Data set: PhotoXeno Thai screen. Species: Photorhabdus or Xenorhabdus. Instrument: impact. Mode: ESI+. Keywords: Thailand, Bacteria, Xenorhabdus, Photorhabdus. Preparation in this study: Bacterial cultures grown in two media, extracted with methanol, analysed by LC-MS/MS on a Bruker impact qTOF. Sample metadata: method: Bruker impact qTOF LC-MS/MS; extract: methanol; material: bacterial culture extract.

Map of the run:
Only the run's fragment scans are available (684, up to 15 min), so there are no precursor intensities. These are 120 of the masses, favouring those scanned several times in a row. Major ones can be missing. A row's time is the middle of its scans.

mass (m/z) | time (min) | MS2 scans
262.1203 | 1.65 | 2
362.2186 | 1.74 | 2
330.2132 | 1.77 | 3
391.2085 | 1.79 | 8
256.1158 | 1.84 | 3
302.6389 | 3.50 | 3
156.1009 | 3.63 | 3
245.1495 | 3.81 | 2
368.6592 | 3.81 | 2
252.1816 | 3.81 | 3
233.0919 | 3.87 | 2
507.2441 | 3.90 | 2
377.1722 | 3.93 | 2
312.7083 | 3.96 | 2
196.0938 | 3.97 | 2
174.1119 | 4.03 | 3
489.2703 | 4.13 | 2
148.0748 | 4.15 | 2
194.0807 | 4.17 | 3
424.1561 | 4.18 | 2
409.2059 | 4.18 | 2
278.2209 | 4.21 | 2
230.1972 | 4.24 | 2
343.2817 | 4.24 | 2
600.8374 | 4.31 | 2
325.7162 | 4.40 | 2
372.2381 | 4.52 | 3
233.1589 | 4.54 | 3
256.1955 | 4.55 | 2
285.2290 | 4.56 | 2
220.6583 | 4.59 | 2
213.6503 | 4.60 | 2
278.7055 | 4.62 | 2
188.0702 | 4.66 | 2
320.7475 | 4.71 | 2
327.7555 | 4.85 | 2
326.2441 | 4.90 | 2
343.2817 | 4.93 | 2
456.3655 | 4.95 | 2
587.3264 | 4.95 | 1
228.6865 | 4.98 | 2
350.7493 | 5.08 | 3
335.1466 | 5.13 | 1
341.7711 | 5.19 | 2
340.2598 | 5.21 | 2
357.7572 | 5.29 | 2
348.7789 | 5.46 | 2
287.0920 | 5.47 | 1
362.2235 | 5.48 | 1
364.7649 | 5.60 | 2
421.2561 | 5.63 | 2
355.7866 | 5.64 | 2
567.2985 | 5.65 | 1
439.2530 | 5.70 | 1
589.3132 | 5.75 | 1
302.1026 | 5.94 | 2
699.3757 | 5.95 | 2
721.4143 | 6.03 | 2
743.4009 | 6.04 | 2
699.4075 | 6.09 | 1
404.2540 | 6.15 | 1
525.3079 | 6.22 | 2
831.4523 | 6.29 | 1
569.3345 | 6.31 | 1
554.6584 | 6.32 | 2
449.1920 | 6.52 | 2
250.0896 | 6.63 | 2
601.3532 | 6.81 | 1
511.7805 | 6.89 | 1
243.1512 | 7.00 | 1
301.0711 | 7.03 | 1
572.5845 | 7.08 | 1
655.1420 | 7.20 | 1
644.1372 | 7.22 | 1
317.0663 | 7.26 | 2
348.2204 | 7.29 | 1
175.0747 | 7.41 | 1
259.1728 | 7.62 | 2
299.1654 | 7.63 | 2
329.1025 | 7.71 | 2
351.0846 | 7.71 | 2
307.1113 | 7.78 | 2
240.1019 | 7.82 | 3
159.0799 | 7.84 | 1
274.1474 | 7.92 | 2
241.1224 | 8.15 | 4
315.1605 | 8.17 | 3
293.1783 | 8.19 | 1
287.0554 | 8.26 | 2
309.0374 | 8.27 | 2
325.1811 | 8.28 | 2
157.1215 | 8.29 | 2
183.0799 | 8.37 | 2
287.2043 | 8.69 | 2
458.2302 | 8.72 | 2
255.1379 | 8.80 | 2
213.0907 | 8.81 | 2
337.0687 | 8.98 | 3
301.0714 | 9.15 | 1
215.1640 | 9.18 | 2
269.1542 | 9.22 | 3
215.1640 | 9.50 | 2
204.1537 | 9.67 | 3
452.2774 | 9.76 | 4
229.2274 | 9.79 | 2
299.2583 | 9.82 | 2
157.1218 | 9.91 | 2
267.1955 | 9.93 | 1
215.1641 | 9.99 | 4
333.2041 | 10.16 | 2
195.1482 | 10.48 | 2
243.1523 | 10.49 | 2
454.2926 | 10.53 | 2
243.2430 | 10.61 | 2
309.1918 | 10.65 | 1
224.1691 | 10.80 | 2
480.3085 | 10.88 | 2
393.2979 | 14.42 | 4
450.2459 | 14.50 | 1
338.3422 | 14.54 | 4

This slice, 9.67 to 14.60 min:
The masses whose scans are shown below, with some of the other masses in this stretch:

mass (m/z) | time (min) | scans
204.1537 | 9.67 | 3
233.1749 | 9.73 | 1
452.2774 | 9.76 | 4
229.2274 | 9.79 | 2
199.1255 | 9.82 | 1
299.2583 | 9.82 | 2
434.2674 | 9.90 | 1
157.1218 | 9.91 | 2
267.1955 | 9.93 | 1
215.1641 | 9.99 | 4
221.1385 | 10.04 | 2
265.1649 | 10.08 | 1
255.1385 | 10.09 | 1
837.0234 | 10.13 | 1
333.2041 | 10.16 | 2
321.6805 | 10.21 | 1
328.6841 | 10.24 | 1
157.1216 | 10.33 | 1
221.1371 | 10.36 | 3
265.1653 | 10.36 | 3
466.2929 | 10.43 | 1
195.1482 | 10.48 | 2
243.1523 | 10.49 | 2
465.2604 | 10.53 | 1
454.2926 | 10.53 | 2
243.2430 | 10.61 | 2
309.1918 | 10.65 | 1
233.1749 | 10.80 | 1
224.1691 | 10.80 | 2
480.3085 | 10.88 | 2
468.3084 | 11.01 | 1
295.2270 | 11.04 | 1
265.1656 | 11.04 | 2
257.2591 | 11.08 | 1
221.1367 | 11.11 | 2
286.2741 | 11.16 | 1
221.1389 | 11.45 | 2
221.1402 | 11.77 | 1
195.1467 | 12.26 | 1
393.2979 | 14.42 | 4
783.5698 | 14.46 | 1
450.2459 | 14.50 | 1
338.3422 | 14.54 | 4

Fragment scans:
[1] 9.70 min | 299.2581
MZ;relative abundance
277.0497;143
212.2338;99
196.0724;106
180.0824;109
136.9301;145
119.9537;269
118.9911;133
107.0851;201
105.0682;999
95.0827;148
Best ion formula, uncertain: C18H35O3+. A better scan would help confirm this.
Peak assignments: 107.0851 C8H11+ | 105.0682 C8H9+

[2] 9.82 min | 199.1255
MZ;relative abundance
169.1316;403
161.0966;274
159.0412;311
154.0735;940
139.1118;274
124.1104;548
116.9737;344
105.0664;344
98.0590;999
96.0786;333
Not annotated.

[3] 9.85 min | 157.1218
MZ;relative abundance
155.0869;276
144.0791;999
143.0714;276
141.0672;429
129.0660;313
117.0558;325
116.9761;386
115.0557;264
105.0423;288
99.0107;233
Best ion formula, uncertain: C9H17O2+. Some main peaks are unassigned, so the spectrum may be mixed.

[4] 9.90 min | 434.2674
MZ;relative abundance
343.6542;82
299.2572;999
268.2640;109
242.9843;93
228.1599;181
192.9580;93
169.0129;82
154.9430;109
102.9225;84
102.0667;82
Best ion formula, uncertain: C21H41NO6P+. This ion alone may not settle the call.
Peak assignments: 299.2572 C18H35O3+ | 268.2640 C17H34NO+ | 228.1599 C12H22NO3+

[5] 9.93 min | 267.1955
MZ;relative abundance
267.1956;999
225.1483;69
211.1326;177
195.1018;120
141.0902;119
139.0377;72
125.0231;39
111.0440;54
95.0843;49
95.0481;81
Likely formula C16H26O3 ([M+H]+, ion C16H27O3+). Class: Pyrans.
Peak assignments: 267.1956 C16H27O3+ (precursor) | 225.1483 C13H21O3+ (loss of C3H6) | 211.1326 C12H19O3+ (loss of C4H8) | 195.1018 C11H15O3+ (loss of C5H12) | 141.0902 C8H13O2+ | 139.0377 C7H7O3+ | 125.0231 C6H5O3+ | 111.0440 C6H7O2+ | 95.0843 C7H11+ | 95.0481 C6H7O+

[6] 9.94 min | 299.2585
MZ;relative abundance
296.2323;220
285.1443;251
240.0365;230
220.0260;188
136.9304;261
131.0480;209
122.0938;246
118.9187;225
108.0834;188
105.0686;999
Best ion formula, uncertain: C18H35O3+. A better scan would help confirm this. Some main peaks are unassigned, so the spectrum may be mixed.

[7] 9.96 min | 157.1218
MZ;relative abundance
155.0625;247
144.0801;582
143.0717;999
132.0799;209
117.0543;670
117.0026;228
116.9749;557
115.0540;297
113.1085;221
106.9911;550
Best ion formula, uncertain: C9H17O2+. Some main peaks are unassigned, so the spectrum may be mixed.

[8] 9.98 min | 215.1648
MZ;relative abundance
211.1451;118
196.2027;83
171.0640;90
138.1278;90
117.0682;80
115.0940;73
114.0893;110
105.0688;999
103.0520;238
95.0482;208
Low-mass fragments fit 138.1278 C9H16N+.

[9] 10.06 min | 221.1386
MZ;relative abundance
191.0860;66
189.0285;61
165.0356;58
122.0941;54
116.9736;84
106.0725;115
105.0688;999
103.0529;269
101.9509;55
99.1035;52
Formula candidates: C11H17N4O+ 0.13.

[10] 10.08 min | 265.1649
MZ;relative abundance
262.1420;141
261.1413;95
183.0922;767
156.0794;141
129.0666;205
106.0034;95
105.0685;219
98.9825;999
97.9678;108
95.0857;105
Low-mass fragments fit 95.0857 C7H11+.

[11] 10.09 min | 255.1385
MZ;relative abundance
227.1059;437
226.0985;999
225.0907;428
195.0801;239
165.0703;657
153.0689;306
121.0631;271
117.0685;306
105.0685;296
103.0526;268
Reads as calcium adduct ion (CaC16H23+).

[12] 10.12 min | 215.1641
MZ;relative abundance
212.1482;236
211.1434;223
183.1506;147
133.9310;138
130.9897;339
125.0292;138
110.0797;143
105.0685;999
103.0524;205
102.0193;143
Not annotated.

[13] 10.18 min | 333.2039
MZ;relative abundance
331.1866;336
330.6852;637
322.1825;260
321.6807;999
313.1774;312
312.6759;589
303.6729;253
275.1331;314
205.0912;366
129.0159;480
Unknown.

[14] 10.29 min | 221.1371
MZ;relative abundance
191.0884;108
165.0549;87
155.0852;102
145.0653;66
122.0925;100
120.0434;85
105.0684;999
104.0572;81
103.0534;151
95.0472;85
Formula candidates: C10H21O5+ 0.25.

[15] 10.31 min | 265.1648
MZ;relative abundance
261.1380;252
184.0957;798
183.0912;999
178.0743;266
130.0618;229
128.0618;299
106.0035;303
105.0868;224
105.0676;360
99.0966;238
Formula candidates: C13H21N4O2+ 0.18.

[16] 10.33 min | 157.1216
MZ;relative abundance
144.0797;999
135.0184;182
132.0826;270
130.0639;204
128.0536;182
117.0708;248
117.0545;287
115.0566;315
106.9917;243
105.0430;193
Best ion formula, uncertain: C9H17O2+. Some main peaks are unassigned, so the spectrum may be mixed.

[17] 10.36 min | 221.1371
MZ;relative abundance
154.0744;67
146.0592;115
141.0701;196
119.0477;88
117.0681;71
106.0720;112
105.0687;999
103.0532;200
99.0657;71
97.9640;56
Formula candidates: C10H21O5+ 0.20.

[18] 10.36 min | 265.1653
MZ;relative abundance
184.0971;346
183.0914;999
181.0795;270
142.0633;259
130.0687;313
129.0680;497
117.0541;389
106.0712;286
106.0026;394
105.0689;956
Formula candidates: C18H21N2+ 0.13.

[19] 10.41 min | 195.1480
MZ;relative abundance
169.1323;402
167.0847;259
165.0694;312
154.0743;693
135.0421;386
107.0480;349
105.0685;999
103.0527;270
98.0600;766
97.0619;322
No annotation.

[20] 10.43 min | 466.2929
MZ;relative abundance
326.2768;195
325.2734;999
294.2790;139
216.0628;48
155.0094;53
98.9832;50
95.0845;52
A weak lead: LPE 17:1, C22H44NO7P, [M+H]+.
Peak assignments: 325.2734 C20H37O3+ | 294.2790 C19H36NO+ | 155.0094 C3H8O5P+ | 98.9832 H4O4P+ | 95.0845 C7H11+

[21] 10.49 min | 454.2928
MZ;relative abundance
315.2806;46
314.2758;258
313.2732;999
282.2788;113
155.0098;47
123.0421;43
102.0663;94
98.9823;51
Likely the lipid LPE 16:0 (C21H44NO7P, [M+H]+).
Peak assignments: 313.2732 C19H37O3+ | 282.2788 C18H36NO+ | 155.0098 C3H8O5P+ | 123.0421 C7H7O2+ | 98.9823 H4O4P+

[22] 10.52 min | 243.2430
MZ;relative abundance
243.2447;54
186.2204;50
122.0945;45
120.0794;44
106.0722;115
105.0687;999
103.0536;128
Formula candidates: C14H31N2O+ 0.30.

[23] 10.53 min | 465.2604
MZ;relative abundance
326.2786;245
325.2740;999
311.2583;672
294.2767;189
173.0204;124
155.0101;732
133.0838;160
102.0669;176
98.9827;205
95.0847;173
Best ion formula, uncertain: C22H42O8P+.
Peak assignments: 325.2740 C20H37O3+ | 311.2583 C19H35O3+ | 133.0838 C6H13O3+ | 98.9827 H4O4P+ | 95.0847 C7H11+

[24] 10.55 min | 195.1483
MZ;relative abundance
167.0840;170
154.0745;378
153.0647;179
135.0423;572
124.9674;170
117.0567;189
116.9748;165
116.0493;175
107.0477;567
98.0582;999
Unknown.

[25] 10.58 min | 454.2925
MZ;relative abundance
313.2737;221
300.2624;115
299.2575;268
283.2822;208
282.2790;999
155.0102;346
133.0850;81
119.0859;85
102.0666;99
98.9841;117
Likely formula C21H44NO7P ([M+H]+, ion C21H45NO7P+). Class: Glycerophospholipids.
Peak assignments: 313.2737 C19H37O3+ | 299.2575 C18H35O3+ | 282.2790 C18H36NO+ | 133.0850 C6H13O3+ | 119.0859 C9H11+ | 98.9841 H4O4P+

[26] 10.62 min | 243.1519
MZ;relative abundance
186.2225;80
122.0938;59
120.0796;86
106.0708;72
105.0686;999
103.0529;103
Formula candidates: C12H23N2OS+ 0.19.

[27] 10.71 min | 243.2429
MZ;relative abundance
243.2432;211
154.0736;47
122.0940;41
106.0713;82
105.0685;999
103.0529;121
Formula candidates: C14H31N2O+ 0.33.

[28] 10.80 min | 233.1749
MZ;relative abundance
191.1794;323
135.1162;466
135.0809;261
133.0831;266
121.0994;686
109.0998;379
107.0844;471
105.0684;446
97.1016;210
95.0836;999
Formula candidates: C12H25O4+ 0.25. Low-mass fragments fit 97.1016 C7H13+.

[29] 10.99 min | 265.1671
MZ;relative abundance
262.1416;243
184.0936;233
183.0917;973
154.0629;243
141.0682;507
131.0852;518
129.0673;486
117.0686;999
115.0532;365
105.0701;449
Best ion formula, uncertain: C18H21N2+.

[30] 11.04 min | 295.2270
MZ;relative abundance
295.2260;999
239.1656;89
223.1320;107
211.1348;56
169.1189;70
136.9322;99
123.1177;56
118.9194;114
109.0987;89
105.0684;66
Losses from the precursor: C4H8 to 239.1656. Low-mass fragments fit 123.1177 C9H15+.

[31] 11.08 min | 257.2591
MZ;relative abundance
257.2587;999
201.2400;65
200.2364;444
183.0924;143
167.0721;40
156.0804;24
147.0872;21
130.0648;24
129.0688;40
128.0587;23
Likely formula C15H32N2O ([M+H]+, ion C15H33N2O+). A better scan would help confirm this.
Peak assignments: 257.2587 C15H33N2O+ (precursor) | 200.2364 C13H30N+ (loss of C2H3NO)

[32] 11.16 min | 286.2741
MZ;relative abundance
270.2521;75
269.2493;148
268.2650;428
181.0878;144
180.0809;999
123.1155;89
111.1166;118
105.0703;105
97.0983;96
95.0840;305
Best ion formula, uncertain: C17H36NO2+. Some main peaks are unassigned, so the spectrum may be mixed.

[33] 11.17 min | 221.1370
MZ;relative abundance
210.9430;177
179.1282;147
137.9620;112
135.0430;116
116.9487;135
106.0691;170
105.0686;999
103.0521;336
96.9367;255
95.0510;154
Losses from the precursor: C2H2O to 179.1282.

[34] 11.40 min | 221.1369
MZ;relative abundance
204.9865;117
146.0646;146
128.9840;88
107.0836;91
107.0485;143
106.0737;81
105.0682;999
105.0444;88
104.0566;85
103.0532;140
Formula candidates: C10H21O5+ 0.14.

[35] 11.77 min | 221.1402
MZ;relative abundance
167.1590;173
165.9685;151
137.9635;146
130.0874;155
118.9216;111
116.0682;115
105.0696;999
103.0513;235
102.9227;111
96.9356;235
Unknown.

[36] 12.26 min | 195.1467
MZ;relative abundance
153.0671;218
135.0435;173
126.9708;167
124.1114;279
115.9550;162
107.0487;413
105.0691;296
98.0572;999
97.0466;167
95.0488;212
No annotation.

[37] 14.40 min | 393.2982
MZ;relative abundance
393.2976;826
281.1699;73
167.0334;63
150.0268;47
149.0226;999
Likely formula C22H42O4 ([M+Na]+, ion C22H42NaO4+).

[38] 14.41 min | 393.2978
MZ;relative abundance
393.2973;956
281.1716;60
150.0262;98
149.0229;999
Likely formula C22H42O4 ([M+Na]+, ion C22H42NaO4+).

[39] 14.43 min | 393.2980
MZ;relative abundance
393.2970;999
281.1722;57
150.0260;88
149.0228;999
Likely formula C22H42O4 ([M+Na]+, ion C22H42NaO4+).

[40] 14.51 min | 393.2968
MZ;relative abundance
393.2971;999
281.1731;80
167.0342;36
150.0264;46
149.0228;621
Likely formula C22H42O4 ([M+Na]+, ion C22H42NaO4+).

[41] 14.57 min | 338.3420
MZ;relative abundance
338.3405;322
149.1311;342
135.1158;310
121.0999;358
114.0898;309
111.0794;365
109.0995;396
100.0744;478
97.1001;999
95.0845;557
Likely formula C22H43NO ([M+H]+, ion C22H44NO+). Class: Fatty Acyls.
Peak assignments: 338.3405 C22H44NO+ (precursor) | 149.1311 C11H17+ | 135.1158 C10H15+ | 121.0999 C9H13+ | 114.0898 C6H12NO+ | 111.0794 C7H11O+ | 109.0995 C8H13+ | 100.0744 C5H10NO+ | 97.1001 C7H13+ | 95.0845 C7H11+

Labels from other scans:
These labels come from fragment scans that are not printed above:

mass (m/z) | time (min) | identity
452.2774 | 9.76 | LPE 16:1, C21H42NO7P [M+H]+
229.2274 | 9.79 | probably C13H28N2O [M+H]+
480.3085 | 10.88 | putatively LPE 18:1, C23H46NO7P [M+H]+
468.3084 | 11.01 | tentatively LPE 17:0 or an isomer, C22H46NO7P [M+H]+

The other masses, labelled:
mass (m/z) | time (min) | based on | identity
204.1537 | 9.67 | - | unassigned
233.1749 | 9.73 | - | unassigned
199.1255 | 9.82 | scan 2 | unassigned
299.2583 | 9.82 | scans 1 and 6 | tentatively C18H35O3+
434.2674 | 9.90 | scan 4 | tentatively C21H41NO6P+
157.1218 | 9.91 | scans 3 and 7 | tentatively C9H17O2+ (the spectrum may be mixed)
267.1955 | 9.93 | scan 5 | probably C16H26O3 [M+H]+
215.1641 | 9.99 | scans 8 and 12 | unassigned
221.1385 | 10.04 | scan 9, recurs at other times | unassigned (perhaps background, or a peak's tail)
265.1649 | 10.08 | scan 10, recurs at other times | unassigned (perhaps background, or a peak's tail)
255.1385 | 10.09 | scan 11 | probably a calcium adduct ion
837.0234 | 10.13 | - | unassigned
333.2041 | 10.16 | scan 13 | unassigned
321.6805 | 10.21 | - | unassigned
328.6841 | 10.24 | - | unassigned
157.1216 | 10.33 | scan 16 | tentatively C9H17O2+ (the spectrum may be mixed)
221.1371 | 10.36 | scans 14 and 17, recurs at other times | unassigned (perhaps background, or a peak's tail)
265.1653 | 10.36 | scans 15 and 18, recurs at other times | unassigned (perhaps background, or a peak's tail)
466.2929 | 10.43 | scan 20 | tentatively LPE 17:1, C22H44NO7P [M+H]+
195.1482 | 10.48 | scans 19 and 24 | unassigned
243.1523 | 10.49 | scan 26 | unassigned
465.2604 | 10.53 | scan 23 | tentatively C22H42O8P+
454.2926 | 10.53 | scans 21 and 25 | likely LPE 16:0, C21H44NO7P [M+H]+
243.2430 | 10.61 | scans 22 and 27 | unassigned
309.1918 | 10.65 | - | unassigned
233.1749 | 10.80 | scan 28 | unassigned
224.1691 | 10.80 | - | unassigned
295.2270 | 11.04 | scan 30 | unassigned
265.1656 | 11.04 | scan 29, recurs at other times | tentatively C18H21N2+ (perhaps background, or a peak's tail)
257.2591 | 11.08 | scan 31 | probably C15H32N2O [M+H]+
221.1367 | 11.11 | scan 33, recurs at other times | unassigned (perhaps background, or a peak's tail)
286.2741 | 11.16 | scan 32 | tentatively C17H36NO2+ (the spectrum may be mixed)
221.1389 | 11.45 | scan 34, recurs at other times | unassigned (perhaps background, or a peak's tail)
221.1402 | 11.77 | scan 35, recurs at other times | unassigned (perhaps background, or a peak's tail)
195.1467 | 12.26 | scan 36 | unassigned
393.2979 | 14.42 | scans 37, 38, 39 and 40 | probably C22H42O4 [M+Na]+
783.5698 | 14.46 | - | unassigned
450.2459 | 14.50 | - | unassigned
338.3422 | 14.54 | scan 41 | probably C22H43NO [M+H]+